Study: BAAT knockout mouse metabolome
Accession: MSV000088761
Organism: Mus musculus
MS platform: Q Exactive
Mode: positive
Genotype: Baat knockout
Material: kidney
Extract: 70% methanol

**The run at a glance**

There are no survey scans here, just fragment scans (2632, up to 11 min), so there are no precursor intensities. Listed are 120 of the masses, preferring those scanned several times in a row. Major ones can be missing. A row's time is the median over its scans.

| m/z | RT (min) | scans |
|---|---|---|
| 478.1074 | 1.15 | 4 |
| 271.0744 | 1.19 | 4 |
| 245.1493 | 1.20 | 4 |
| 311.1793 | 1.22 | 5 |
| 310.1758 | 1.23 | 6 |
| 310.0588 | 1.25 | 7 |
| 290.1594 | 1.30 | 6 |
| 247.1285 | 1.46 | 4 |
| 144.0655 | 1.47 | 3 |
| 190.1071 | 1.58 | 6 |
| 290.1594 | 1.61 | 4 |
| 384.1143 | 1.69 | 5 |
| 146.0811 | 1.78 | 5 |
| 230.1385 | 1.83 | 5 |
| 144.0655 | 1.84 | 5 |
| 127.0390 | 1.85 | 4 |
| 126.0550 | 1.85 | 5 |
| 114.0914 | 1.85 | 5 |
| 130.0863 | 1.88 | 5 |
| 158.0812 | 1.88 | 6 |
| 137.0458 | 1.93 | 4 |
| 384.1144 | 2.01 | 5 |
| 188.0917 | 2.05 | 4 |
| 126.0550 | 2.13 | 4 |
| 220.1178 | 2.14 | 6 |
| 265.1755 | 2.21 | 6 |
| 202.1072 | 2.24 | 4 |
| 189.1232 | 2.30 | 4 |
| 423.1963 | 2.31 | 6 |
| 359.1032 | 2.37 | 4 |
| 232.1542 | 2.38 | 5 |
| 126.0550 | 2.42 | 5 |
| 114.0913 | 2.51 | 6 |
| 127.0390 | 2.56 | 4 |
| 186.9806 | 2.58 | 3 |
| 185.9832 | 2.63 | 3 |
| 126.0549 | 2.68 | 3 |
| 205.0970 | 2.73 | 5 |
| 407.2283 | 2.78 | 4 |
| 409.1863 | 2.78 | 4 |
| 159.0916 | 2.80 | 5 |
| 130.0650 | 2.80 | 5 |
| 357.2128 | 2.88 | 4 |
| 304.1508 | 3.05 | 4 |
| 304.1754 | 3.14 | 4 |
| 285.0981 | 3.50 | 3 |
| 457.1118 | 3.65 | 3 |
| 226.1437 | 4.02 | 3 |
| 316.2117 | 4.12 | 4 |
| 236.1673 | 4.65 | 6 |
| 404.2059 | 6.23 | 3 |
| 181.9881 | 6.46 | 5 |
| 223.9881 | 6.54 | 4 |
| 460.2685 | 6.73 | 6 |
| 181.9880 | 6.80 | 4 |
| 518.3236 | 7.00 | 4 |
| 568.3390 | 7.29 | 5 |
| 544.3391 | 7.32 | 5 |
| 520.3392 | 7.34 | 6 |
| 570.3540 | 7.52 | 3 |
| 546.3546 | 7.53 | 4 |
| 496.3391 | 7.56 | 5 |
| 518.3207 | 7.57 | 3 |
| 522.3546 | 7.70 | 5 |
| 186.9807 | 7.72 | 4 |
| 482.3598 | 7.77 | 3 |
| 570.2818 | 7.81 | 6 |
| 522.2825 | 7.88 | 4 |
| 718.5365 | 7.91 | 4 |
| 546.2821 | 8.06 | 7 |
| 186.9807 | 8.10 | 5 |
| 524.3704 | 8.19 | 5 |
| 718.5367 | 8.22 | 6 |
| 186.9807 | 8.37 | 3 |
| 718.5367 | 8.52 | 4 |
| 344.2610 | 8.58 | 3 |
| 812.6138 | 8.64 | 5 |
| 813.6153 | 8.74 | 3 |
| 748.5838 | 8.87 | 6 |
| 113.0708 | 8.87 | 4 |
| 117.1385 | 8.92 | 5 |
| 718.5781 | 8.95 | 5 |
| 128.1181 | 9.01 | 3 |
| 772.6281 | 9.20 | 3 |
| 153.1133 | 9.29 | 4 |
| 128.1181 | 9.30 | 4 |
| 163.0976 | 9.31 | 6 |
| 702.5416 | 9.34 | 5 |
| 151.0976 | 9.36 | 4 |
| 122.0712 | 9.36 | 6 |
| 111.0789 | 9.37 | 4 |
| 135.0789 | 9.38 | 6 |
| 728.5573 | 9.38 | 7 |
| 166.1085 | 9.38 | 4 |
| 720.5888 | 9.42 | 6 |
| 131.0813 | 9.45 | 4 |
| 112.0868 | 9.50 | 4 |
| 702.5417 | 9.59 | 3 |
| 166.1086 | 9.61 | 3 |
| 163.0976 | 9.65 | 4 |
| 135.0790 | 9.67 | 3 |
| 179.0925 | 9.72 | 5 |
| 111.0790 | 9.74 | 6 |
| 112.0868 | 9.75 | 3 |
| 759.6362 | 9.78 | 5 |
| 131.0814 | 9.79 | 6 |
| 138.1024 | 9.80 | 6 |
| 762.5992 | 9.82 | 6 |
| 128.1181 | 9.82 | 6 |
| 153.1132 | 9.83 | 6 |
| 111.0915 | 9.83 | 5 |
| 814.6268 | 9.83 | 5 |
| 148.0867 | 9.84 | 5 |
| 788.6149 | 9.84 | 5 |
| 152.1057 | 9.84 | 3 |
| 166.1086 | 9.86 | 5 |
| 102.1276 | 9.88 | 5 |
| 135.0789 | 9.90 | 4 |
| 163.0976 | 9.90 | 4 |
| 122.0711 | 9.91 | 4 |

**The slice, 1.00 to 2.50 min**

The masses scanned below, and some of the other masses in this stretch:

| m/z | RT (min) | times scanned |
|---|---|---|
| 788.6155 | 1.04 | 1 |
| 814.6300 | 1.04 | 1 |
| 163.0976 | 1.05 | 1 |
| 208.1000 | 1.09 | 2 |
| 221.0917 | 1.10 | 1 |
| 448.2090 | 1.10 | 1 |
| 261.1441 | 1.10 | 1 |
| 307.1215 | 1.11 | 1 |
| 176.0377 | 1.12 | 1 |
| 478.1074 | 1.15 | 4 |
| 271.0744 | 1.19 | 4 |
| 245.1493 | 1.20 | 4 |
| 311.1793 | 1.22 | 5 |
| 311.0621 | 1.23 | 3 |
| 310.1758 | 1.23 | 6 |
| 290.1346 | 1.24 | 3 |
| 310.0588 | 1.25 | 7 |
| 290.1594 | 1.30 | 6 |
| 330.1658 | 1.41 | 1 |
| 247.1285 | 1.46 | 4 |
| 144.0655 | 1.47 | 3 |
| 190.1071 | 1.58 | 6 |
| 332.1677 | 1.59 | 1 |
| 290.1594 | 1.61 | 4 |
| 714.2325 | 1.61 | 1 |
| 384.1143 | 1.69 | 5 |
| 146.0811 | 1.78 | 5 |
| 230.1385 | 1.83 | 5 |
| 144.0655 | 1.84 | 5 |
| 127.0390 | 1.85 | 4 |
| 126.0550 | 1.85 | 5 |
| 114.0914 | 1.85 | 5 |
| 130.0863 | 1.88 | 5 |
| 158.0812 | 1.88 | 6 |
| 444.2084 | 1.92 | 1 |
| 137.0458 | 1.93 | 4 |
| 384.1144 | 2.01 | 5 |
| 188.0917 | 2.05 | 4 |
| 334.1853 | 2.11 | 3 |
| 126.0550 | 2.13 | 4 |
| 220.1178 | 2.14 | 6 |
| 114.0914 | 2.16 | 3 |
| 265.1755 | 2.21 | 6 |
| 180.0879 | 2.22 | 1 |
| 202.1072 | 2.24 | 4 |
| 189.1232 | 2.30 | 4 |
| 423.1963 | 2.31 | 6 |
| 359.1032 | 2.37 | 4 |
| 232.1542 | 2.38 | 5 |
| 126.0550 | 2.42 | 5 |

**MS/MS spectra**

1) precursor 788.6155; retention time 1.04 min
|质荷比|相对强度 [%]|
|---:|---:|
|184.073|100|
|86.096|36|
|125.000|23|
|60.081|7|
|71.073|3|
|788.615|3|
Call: Fragments are those of a phosphatidylcholine. Mass fits PC 36:1, C44H86NO8P, as [M+H]+.

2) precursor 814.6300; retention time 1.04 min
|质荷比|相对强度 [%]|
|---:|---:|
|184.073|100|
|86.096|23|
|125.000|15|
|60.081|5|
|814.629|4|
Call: PC 38:2, C46H88NO8P, [M+H]+; phosphatidylcholine by its class-specific fragments.

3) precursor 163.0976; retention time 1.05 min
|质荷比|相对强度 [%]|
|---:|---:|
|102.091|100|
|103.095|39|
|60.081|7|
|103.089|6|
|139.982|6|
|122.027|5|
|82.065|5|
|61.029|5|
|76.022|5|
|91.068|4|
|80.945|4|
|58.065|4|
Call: Ion formula C8H11N4+; adduct and structure open. This scan alone may not settle the call.

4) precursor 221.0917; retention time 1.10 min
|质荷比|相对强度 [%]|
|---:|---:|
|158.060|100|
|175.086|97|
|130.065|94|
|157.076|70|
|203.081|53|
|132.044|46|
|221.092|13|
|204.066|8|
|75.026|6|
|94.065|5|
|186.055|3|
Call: C11H13N2O3+; most likely C11H12N2O3 as [M+H]+. No structure assigned. Estimated probability 0.95.
Ranked candidates for C11H12N2O3 [M+H]+: Oxindolylalanine, NC(CC1C(=O)Nc2ccccc21)C(=O)O, p=0.57; O=C(O)C1CC2c3ccccc3NOC2N1, p=0.04; 2-(3-amino-2-oxo-3,4-dihydro-1H-quinolin-4-yl)acetic acid, NC1C(=O)Nc2ccccc2C1CC(=O)O, p=0.04; O=C(O)C1CC2(O)c3ccccc3NC2N1, p=0.03; something else, p=0.32

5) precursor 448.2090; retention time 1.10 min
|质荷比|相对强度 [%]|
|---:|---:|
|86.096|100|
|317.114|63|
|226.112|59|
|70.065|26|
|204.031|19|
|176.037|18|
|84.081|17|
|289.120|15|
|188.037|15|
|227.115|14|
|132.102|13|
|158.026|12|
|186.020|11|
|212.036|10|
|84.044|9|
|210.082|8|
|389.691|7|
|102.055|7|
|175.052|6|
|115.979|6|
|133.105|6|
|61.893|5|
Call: Low-mass fragments fit 132.102 C6H14NO2+, 86.096 C5H12N+, 84.081 C5H10N+, 84.044 C4H6NO+, 70.065 C4H8N+. Possible markers: 86.096 (leucine or isoleucine immonium), 84.081 (lysine or pipecolate immonium), 70.065 (proline immonium). No formula scored well. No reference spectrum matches.

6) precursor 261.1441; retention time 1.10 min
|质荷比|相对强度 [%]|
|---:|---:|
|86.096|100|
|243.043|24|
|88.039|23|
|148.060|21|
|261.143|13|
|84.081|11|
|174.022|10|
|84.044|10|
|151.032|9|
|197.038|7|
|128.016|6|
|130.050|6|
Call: Likely Leu-Glu, CC(C)CC(N)C(=O)NC(CCC(=O)O)C(=O)O or a close isomer (C11H20N2O5, [M+H]+). Estimated probability 0.83.

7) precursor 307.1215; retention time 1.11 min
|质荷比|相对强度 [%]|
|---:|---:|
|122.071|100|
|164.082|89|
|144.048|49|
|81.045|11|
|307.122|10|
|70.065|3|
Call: C14H19N4O2S+; most likely C14H19N4O2S as [M]+. No structure assigned. Estimated probability 0.99.
Ranked candidates for C14H19N4O2S [M]+: CC(=O)Nc1nc(C)ncc1C[n+]1csc(CCO)c1C (in silico), p=0.20; CC(=O)OCCc1sc[n+](Cc2cnc(C)nc2N)c1C, p=0.09; CC(=O)Nc1ccc(C[n+]2csc(CCO)c2C)c(N)n1, p=0.03; something else, p=0.68

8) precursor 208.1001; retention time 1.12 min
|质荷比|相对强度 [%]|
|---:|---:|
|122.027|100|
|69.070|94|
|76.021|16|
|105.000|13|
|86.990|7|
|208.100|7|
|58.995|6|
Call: [M+H]+ of C8H17NO3S, probably Felinine, CC(C)(CCO)SCC(N)C(=O)O. Estimated probability 0.73.
Ranked candidates for C8H17NO3S [M+H]+: Felinine, CC(C)(CCO)SCC(N)C(=O)O, p=0.73; 3-sulfanylpentan-1-ol-cysteine, CCC(CCO)SCC(N)C(=O)O, p=0.04; S-(4-hydroxy-3-methylbutan-2-yl)-cysteine, CC(CO)C(C)SCC(N)C(=O)O, p=0.04; something else, p=0.19

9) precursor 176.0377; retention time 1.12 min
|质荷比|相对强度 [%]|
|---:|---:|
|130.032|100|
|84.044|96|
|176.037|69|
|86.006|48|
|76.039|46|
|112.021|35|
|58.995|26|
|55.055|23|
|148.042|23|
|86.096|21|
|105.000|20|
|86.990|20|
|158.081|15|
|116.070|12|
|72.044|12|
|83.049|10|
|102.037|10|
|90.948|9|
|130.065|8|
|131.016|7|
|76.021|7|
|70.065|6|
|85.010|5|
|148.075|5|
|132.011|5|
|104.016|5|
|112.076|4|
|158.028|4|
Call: Ion formula C6H10NO3S+; adduct and structure open. Estimated probability 0.97. Class: Carboxylic acids and derivatives.

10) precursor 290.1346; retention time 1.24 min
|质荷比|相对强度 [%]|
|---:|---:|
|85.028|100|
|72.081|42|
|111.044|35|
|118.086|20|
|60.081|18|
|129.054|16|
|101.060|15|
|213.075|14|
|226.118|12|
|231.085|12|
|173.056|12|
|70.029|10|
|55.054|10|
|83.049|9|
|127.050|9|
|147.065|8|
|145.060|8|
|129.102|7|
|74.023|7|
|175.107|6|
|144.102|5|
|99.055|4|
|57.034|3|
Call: Mass differences fit CH2O2 + H2O to 226.118. C11H20N3O6+; most likely C11H19N3O6 as [M+H]+. No structure assigned. This scan alone may not settle the call. Estimated probability 0.87.
Ranked candidates for C11H19N3O6 [M+H]+: CC(=O)NC(C)C(=O)NC(CO)C(=O)NC(C)C(=O)O (in silico), p=0.18; something else, p=0.82

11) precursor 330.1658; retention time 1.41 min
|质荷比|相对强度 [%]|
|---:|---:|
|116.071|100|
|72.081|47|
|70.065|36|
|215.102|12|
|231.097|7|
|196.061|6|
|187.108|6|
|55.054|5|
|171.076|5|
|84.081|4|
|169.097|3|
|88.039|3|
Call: Likely Val-Asp-Pro, CC(C)C(N)C(=O)NC(CC(=O)O)C(=O)N1CCCC1C(=O)O or a close isomer (C14H23N3O6, [M+H]+). Estimated probability 0.78. Class: Carboxylic acids and derivatives.

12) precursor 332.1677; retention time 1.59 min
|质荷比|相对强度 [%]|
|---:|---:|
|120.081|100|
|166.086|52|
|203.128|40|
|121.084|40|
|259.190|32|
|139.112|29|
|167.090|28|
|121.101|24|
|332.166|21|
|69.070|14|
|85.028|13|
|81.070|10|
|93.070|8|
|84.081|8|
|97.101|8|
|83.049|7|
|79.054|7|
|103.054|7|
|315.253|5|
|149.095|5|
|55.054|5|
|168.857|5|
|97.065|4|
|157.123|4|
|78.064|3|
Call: Low-mass fragments fit 139.112 C9H15O+, 121.101 C9H13+, 120.081 C8H10N+, 85.028 C4H5O2+, 69.070 C5H9+. Possible markers: 120.081 (phenylalanine immonium). No formula scored well. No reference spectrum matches.

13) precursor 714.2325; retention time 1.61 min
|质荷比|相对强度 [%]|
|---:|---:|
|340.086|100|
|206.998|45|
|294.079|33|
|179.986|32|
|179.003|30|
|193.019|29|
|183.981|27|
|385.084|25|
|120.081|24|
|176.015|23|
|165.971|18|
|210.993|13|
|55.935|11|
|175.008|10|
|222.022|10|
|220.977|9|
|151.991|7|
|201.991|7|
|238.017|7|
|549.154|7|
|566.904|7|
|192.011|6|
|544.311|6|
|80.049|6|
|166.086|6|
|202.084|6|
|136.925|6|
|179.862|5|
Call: Low-mass fragments fit 120.081 C8H10N+, 80.049 C5H6N+. Possible markers: 120.081 (phenylalanine immonium). No formula scored well. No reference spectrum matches.

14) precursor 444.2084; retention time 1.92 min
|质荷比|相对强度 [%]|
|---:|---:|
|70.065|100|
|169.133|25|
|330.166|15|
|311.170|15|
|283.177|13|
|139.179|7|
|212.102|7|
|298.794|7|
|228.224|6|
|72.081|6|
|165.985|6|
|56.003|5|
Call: C18H30N5O8+; most likely C18H29N5O8 as [M+H]+. No structure assigned. Estimated probability 0.97.
Ranked candidates for C18H29N5O8 [M+H]+: CC(C)C(NC(=O)C1CCCN1C(=O)C(N)CC(N)=O)C(=O)NC(CC(=O)O)C(=O)O (in silico), p=0.17; something else, p=0.83

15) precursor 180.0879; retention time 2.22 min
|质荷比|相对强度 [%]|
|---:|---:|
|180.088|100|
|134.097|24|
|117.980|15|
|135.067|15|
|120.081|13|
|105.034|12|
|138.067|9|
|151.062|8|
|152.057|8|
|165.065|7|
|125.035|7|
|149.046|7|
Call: Mass differences fit C2H4 to 152.057, CH5N to 149.046, CH3NO to 135.067. Ion formula C7H10N5O+; adduct and structure open.

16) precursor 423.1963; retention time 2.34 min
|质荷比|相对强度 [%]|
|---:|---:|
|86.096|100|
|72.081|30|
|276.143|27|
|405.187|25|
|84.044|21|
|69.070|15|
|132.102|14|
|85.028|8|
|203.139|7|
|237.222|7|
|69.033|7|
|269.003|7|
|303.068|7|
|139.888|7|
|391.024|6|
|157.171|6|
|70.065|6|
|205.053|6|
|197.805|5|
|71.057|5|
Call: Mass differences fit H2O to 405.187. C17H31N2O10+; most likely C17H30N2O10 as [M+H]+. No structure assigned. Estimated probability 0.71. Class: Carboxylic acids and derivatives.

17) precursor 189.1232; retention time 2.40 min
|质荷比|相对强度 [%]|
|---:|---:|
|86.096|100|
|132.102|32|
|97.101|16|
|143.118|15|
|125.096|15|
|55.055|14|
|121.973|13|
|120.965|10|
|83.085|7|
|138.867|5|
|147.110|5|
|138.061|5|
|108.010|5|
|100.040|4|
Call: C8H17N2O3+; most likely C8H16N2O3 as [M+H]+. No structure assigned. Estimated probability 0.92. Class: Carboxylic acids and derivatives.
Ranked candidates for C8H16N2O3 [M+H]+: Gly-Ile, CCC(C)C(NC(=O)CN)C(=O)O, p=0.15; Gly-Leu, CC(C)CC(NC(=O)CN)C(=O)O, p=0.12; something else, p=0.73

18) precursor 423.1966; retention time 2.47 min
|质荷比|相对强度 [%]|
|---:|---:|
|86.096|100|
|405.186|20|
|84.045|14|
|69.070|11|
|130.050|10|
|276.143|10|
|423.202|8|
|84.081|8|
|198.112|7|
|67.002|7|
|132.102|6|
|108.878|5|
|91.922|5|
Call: C17H31N2O10+; most likely C17H30N2O10 as [M+H]+. No structure assigned. Estimated probability 0.71. Class: Carboxylic acids and derivatives.

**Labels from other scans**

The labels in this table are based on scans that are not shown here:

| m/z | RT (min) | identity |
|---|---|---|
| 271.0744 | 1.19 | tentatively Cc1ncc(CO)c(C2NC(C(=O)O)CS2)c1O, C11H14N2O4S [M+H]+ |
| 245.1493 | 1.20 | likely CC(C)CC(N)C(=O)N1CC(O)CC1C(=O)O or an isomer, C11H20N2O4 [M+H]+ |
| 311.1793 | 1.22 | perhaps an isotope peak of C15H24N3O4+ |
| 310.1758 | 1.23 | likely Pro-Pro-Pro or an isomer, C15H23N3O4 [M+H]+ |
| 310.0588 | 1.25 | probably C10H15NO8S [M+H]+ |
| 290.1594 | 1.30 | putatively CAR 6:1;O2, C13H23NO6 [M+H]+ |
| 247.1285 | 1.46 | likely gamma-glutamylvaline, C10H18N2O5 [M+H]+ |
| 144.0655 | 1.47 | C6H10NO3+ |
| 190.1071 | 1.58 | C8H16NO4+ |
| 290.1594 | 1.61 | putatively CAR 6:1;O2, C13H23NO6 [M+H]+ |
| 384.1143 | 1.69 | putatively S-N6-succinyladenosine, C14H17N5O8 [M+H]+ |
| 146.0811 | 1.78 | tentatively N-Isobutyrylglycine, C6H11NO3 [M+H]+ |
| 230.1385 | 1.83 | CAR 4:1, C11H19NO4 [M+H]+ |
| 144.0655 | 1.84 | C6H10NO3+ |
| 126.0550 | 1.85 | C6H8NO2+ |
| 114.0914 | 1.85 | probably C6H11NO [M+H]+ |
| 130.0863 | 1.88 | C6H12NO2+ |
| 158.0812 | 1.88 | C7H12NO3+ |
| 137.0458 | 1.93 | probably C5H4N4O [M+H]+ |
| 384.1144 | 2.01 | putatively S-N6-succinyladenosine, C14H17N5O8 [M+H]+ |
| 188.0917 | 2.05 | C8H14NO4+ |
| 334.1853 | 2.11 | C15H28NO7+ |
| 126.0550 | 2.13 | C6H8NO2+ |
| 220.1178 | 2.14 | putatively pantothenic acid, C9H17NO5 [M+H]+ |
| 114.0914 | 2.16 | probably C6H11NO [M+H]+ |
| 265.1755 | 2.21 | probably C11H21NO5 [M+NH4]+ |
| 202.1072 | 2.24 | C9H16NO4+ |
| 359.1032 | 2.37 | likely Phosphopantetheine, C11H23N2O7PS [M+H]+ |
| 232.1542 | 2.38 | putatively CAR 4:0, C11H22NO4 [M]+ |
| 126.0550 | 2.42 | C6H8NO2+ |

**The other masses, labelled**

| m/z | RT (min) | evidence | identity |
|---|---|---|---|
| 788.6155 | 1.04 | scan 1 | PC 36:1, C44H86NO8P [M+H]+ |
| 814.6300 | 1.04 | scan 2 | PC 38:2, C46H88NO8P [M+H]+ |
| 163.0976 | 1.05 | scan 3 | probably C8H11N4+ |
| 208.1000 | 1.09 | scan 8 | likely Felinine, C8H17NO3S [M+H]+ |
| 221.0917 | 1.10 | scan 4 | probably C11H12N2O3 [M+H]+ |
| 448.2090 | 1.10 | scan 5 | unlabelled |
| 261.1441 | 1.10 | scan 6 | likely Leu-Glu or an isomer, C11H20N2O5 [M+H]+ |
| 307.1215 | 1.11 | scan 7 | probably C14H19N4O2S [M]+ |
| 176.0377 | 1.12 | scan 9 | C6H10NO3S+ |
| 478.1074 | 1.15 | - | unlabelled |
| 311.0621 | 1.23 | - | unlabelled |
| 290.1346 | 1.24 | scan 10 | probably C11H19N3O6 [M+H]+ |
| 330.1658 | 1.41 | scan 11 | likely Val-Asp-Pro or an isomer, C14H23N3O6 [M+H]+ |
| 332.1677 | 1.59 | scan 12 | unlabelled |
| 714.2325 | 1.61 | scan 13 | unlabelled |
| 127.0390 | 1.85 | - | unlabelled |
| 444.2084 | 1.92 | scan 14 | probably C18H29N5O8 [M+H]+ |
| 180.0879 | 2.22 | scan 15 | probably C7H10N5O+ |
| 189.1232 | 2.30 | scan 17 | probably C8H16N2O3 [M+H]+ |
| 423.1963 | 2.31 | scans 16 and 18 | probably C17H30N2O10 [M+H]+ |